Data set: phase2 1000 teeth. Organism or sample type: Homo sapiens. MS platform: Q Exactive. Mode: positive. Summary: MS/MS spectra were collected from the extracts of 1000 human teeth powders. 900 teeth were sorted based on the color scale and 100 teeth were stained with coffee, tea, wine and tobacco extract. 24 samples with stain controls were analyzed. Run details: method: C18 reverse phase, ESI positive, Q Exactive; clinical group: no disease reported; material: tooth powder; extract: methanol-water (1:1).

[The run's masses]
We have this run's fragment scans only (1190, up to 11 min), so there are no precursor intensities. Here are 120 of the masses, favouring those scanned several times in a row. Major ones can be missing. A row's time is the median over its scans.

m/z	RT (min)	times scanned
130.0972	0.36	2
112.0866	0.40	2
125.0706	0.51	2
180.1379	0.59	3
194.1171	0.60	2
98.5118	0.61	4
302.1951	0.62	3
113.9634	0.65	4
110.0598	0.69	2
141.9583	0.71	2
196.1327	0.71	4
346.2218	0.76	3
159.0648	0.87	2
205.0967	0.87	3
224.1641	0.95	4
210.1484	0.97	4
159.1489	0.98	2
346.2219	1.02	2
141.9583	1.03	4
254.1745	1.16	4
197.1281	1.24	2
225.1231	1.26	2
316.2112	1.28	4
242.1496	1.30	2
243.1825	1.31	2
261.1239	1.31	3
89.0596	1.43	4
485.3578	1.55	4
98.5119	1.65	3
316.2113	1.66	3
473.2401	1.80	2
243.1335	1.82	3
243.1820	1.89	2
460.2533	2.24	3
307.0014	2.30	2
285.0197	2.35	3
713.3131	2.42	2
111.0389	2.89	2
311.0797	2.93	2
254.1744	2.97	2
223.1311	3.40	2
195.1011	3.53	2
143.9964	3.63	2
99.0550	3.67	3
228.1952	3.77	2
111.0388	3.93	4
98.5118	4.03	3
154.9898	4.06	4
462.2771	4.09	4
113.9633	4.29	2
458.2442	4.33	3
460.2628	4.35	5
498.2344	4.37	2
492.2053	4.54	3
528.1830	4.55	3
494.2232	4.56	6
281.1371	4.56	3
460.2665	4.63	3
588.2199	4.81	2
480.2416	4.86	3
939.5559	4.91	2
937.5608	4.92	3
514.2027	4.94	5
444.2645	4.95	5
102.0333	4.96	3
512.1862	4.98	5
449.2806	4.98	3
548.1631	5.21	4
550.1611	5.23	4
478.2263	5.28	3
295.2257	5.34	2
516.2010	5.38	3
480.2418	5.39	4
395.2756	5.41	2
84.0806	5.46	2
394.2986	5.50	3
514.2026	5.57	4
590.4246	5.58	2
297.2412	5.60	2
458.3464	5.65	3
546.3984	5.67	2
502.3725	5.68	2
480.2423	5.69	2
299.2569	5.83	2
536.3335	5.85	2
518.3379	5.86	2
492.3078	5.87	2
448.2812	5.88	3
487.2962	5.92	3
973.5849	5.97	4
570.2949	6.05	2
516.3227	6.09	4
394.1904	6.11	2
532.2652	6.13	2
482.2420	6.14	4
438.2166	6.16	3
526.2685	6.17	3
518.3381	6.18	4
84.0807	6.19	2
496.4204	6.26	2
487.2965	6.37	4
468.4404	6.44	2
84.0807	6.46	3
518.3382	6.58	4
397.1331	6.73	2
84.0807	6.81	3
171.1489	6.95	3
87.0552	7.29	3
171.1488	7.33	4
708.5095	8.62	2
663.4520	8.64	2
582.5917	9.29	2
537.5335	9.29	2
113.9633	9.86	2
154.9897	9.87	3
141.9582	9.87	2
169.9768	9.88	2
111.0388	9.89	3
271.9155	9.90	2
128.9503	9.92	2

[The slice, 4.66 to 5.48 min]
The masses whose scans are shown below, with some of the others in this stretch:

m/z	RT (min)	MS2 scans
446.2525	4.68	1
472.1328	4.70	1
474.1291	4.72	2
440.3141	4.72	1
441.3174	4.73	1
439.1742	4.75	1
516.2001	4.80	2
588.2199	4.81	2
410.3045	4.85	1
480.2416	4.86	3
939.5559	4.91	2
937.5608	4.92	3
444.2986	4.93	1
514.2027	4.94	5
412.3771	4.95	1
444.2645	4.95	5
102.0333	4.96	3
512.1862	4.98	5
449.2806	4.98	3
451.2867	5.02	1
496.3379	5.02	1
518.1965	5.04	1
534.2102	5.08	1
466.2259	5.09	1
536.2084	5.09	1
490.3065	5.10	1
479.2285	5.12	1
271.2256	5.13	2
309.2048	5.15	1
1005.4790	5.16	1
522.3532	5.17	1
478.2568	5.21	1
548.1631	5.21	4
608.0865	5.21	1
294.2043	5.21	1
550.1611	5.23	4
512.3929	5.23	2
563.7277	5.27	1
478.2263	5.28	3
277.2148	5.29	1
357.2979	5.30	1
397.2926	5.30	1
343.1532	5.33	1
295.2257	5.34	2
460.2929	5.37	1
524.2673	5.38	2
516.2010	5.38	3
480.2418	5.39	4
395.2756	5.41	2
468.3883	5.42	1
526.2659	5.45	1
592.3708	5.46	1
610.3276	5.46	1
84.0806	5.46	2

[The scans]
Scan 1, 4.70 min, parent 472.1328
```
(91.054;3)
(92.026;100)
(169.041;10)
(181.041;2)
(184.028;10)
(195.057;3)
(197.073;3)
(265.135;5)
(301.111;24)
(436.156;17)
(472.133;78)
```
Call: Neutral losses: HCl to 436.156. Ranked ion formulas (unconfirmed): C25H27ClNO4S+ 0.16. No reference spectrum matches.

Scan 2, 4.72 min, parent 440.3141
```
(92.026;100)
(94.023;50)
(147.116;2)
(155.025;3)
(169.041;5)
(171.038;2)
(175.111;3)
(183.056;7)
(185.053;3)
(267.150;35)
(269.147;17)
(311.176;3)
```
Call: Best ion formula, uncertain: C28H42NO3+.

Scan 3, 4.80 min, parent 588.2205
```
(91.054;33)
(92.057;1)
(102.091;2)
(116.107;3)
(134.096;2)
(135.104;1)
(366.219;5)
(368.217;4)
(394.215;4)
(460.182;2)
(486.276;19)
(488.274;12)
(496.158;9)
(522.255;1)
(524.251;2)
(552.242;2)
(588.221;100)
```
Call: Fragments with one fitting formula: 134.096 C9H12N+, 116.107 C6H14NO+, 102.091 C5H12NO+, 91.054 C7H7+. Possible markers: 91.054 (benzyl or tropylium). No confident formula. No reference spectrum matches.

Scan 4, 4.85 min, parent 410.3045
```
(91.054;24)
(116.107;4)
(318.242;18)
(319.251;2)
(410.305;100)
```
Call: Composition C27H40NO2+; not identified further.
Fragment ions: 410.305 C27H40NO2+ (precursor) | 318.242 C20H32NO2+ (loss of C7H8) | 116.107 C6H14NO+ | 91.054 C7H7+

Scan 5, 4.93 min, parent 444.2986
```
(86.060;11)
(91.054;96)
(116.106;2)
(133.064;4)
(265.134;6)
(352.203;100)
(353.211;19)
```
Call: Fragments with one fitting formula: 91.054 C7H7+, 86.060 C4H8NO+. Possible markers: 91.054 (benzyl or tropylium). No confident formula. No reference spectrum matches.

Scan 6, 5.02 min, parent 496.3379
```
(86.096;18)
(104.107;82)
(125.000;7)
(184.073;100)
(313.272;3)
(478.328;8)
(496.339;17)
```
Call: Fragments are those of a lysophosphatidylcholine. Mass fits LPC 16:0, C24H50NO7P, as [M+H]+.
Fragment ions: 496.339 C24H51NO7P+ (precursor) | 478.328 C24H49NO6P+ (loss of H2O) | 184.073 C5H15NO4P+ | 125.000 C2H6O4P+ | 104.107 C5H14NO+ | 86.096 C5H12N+

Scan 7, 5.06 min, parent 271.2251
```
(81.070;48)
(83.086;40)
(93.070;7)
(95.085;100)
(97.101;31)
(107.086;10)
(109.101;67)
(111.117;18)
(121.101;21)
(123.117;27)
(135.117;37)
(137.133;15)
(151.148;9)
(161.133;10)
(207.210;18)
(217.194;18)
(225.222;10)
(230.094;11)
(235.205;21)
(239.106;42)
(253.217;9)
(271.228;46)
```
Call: Likely formula C16H30O3 ([M+H]+, ion C16H31O3+).
Fragment ions: 271.228 C16H31O3+ (precursor) | 253.217 C16H29O2+ (loss of H2O) | 235.205 C16H27O+ (loss of 2 H2O) | 225.222 C15H29O+ (loss of CH2O2) | 217.194 C16H25+ (loss of 3 H2O) | 207.210 C15H27+ (loss of CH2O2 + H2O) | 151.148 C11H19+ | 137.133 C10H17+ | 135.117 C10H15+ | 123.117 C9H15+ | 121.101 C9H13+ | 111.117 C8H15+ | 109.101 C8H13+ | 107.086 C8H11+ | 97.101 C7H13+ | 95.085 C7H11+ | 93.070 C7H9+ | 83.086 C6H11+ | 81.070 C6H9+

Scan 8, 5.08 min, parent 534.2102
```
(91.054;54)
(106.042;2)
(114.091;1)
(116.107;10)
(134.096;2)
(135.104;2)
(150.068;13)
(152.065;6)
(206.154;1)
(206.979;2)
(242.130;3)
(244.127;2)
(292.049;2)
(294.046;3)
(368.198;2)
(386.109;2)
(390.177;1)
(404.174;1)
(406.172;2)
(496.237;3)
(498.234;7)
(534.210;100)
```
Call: Neutral losses: HCl to 498.234. Fragments with one fitting formula: 116.107 C6H14NO+, 91.054 C7H7+. Possible markers: 91.054 (benzyl or tropylium). Ranked ion formulas (unconfirmed): C22H36N3O10S+ 0.14. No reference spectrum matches.

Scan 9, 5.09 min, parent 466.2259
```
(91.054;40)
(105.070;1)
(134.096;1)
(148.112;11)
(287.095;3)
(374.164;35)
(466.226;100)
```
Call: Fragments with one fitting formula: 148.112 C10H14N+, 91.054 C7H7+. Possible markers: 91.054 (benzyl or tropylium). Ranked ion formulas (unconfirmed): C20H36NO11+ 0.41. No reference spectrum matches.

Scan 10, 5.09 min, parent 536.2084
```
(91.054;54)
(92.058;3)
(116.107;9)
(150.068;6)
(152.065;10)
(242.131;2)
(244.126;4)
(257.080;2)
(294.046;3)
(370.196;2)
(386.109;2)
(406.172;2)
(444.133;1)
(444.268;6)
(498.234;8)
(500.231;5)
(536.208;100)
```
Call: Fragments with one fitting formula: 116.107 C6H14NO+, 91.054 C7H7+. Possible markers: 91.054 (benzyl or tropylium). No confident formula. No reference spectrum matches.

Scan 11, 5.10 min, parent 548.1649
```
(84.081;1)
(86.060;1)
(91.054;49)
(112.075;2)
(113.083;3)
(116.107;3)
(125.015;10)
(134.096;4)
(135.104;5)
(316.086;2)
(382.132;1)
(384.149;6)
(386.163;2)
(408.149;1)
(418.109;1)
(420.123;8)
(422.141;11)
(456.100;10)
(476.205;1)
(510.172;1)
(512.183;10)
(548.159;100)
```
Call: Fragments with one fitting formula: 134.096 C9H12N+, 116.107 C6H14NO+, 91.054 C7H7+. Possible markers: 91.054 (benzyl or tropylium). No confident formula. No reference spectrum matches.

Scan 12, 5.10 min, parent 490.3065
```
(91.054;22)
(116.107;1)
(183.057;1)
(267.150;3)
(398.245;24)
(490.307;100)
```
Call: Fragments with one fitting formula: 116.107 C6H14NO+, 91.054 C7H7+. Possible markers: 91.054 (benzyl or tropylium). Ranked ion formulas (unconfirmed): C28H45NO4P+ 0.42. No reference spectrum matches.

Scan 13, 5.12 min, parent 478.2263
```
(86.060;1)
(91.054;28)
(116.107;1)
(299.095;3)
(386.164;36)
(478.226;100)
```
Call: Best ion formula, uncertain: C34H28N3+.
Fragment ions: 478.226 C34H28N3+ (precursor) | 386.164 C27H20N3+ (loss of C7H8) | 91.054 C7H7+
Ranked candidates for C34H27N3 [M+H]+: Nc1c2c(nc3c1c(-c1ccccc1)c(-c1ccccc1)n3Cc1ccccc1)-c1ccccc1CC2: 0.10 | none of these: 0.90

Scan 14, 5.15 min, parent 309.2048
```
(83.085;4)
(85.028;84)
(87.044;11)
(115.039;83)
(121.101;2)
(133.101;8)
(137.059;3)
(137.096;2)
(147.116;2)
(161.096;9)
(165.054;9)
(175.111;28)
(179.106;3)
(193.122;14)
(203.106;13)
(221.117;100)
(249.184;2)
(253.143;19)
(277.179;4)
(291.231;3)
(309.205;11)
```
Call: Composition C18H29O4+; not identified further.
Fragment ions: 309.205 C18H29O4+ (precursor) | 277.179 C17H25O3+ (loss of CH4O) | 253.143 C14H21O4+ (loss of C4H8) | 221.117 C13H17O3+ (loss of C5H12O) | 193.122 C12H17O2+ | 175.111 C12H15O+ | 165.054 C9H9O3+ | 161.096 C11H13O+ | 133.101 C10H13+ | 115.039 C5H7O3+ | 87.044 C4H7O2+ | 85.028 C4H5O2+ | 83.085 C6H11+

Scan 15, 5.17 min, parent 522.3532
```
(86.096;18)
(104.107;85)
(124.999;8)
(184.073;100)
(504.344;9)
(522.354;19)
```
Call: Fragments are those of a lysophosphatidylcholine. Mass fits LPC 18:1, C26H52NO7P, as [M+H]+.
Fragment ions: 522.354 C26H53NO7P+ (precursor) | 504.344 C26H51NO6P+ (loss of H2O) | 184.073 C5H15NO4P+ | 124.999 C2H6O4P+ | 104.107 C5H14NO+ | 86.096 C5H12N+

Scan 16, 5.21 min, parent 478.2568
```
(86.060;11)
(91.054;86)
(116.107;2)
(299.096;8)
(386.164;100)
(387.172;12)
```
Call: Fragments with one fitting formula: 91.054 C7H7+, 86.060 C4H8NO+. Possible markers: 91.054 (benzyl or tropylium). No confident formula. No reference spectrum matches.

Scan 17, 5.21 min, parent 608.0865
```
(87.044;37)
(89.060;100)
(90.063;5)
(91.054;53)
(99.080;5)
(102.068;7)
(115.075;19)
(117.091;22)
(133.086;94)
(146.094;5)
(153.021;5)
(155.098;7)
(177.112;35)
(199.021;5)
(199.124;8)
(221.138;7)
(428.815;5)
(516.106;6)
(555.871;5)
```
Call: Ranked ion formulas (unconfirmed): C17H28N3O17P2+ 0.57. The first would be C17H27N3O17P2 as [M+H]+. Under C17H28N3O17P2+: peaks explained: 221.138 C10H21O5+, 177.112 C8H17O4+, 133.086 C6H13O3+, 117.091 C6H13O2+, 115.075 C6H11O2+, 99.080 C6H11O+, 91.054 C7H7+, 89.060 C4H9O2+, 87.044 C4H7O2+. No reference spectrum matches.

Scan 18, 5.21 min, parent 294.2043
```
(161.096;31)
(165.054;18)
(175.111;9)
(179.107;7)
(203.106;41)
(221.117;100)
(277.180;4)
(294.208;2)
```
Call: Composition C17H28NO3+; not identified further. Likely class: Benzene and substituted derivatives.
Fragment ions: 294.208 C17H28NO3+ (precursor) | 221.117 C13H17O3+ (loss of C4H11N) | 179.107 C11H15O2+ | 175.111 C12H15O+ | 165.054 C9H9O3+ | 161.096 C11H13O+

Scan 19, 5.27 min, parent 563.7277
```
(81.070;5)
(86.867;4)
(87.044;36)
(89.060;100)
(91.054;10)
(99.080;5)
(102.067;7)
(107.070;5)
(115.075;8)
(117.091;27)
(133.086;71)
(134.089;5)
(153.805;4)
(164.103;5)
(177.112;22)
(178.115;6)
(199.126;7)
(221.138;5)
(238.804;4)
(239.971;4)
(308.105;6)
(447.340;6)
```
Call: Fragments with one fitting formula: 133.086 C6H13O3+, 117.091 C6H13O2+, 115.075 C6H11O2+, 99.080 C6H11O+, 91.054 C7H7+, 89.060 C4H9O2+, 87.044 C4H7O2+, 81.070 C6H9+. Possible markers: 133.086 (polyethylene glycol unit), 89.060 (polyethylene glycol unit). No confident formula. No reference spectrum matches.

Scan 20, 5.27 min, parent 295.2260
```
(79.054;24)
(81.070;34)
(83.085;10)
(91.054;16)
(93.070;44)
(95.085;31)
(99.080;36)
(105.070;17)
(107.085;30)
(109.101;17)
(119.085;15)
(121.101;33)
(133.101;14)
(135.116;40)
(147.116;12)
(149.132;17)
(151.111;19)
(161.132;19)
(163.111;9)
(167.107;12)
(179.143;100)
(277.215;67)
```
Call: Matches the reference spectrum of FA 18:3;O: C18H30O3, ion [M+H]+.
Fragment ions: 277.215 C18H29O2+ (loss of H2O) | 179.143 C12H19O+ | 163.111 C11H15O+ | 161.132 C12H17+ | 151.111 C10H15O+ | 149.132 C11H17+ | 147.116 C11H15+ | 135.116 C10H15+ | 133.101 C10H13+ | 121.101 C9H13+ | 119.085 C9H11+ | 109.101 C8H13+ | 107.085 C8H11+ | 105.070 C8H9+ | 99.080 C6H11O+ | 95.085 C7H11+ | 93.070 C7H9+ | 91.054 C7H7+ | 83.085 C6H11+ | 81.070 C6H9+ | 79.054 C6H7+

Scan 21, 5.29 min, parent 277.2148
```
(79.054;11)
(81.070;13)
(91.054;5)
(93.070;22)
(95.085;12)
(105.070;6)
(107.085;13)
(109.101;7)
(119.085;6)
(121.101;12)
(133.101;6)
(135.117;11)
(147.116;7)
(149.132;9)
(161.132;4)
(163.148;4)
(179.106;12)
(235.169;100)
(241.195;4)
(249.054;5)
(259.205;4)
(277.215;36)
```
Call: Appears at about the same time as scan 20, and together they fit one molecule, C18H30O3, as [M+H]+ there and [M+H-H2O]+ here. The ion is then C18H29O2+.
Fragment ions: 277.215 C18H29O2+ (precursor) | 259.205 C18H27O+ (loss of H2O) | 235.169 C15H23O2+ (loss of C3H6) | 179.106 C11H15O2+ (loss of C7H14) | 163.148 C12H19+ | 149.132 C11H17+ | 147.116 C11H15+ | 135.117 C10H15+ | 133.101 C10H13+ | 121.101 C9H13+ | 119.085 C9H11+ | 109.101 C8H13+ | 107.085 C8H11+ | 105.070 C8H9+ | 95.085 C7H11+ | 93.070 C7H9+ | 91.054 C7H7+ | 81.070 C6H9+ | 79.054 C6H7+

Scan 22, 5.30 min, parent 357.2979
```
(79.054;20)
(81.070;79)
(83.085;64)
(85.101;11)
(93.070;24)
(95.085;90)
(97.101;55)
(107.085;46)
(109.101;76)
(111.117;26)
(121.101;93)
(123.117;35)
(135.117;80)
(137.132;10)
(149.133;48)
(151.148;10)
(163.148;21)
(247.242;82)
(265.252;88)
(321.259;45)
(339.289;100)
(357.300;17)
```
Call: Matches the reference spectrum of MG 18:1: C21H40O4, ion [M+H]+. The chain is known only by its carbons and double bonds. Compound class: monoacylglycerol.
Fragment ions: 357.300 C21H41O4+ (precursor) | 339.289 C21H39O3+ (loss of H2O) | 265.252 C18H33O+ (loss of C3H8O3) | 247.242 C18H31+ | 163.148 C12H19+ | 151.148 C11H19+ | 149.133 C11H17+ | 137.132 C10H17+ | 135.117 C10H15+ | 123.117 C9H15+ | 121.101 C9H13+ | 111.117 C8H15+ | 109.101 C8H13+ | 107.085 C8H11+ | 97.101 C7H13+ | 95.085 C7H11+ | 93.070 C7H9+ | 85.101 C6H13+ | 83.085 C6H11+ | 81.070 C6H9+

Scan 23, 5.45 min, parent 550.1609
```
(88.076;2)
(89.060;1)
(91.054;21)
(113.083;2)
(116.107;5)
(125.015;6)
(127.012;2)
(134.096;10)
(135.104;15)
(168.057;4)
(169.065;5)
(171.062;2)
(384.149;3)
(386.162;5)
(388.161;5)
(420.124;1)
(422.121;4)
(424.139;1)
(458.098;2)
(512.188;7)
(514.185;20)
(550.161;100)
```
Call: Neutral losses: HCl to 514.185. Fragments with one fitting formula: 134.096 C9H12N+, 116.107 C6H14NO+, 91.054 C7H7+, 89.060 C4H9O2+, 88.076 C4H10NO+. Possible markers: 91.054 (benzyl or tropylium). No confident formula. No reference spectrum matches.

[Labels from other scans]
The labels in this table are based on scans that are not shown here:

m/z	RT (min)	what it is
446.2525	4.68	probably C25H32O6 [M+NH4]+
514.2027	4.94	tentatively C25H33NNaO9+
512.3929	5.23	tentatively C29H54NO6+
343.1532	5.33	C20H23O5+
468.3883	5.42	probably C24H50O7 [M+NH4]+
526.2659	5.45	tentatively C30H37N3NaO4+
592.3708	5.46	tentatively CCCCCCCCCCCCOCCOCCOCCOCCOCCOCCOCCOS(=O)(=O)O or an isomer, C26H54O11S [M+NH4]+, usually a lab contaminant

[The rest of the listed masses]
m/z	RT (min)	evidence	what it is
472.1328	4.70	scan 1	no label
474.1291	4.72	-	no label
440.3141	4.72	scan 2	tentatively C28H42NO3+
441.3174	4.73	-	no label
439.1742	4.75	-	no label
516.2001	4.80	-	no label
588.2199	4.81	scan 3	no label
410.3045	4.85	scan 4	C27H40NO2+
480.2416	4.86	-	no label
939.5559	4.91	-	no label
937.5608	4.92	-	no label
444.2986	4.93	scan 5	no label
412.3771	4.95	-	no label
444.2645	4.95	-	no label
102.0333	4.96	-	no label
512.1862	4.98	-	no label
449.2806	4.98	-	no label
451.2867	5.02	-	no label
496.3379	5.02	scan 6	LPC 16:0, C24H50NO7P [M+H]+
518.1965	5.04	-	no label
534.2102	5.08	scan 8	no label
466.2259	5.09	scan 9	no label
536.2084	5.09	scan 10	no label
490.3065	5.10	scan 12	no label
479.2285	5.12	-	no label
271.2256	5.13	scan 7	probably C16H30O3 [M+H]+
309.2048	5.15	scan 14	C18H29O4+
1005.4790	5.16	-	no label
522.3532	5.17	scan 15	LPC 18:1, C26H52NO7P [M+H]+
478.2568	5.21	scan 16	no label
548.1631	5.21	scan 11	no label
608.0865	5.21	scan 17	no label
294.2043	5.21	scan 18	C17H28NO3+
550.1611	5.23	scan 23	no label
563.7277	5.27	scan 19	no label
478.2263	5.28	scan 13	tentatively C34H28N3+
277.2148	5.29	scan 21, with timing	probably [M+H-H2O]+ of the molecule that gives 295.2257 (putatively FA 18:3;O)
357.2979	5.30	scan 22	putatively MG 18:1, C21H40O4 [M+H]+
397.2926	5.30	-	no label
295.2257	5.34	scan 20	putatively FA 18:3;O, C18H30O3 [M+H]+
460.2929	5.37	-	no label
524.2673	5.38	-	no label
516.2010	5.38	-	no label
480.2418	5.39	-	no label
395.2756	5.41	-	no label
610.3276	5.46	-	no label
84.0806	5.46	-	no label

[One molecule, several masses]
- At 5.34 min, 2 masses probably come from one molecule, putatively FA 18:3;O (C18H30O3): 295.2257 [M+H]+ and 277.2148 [M+H-H2O]+.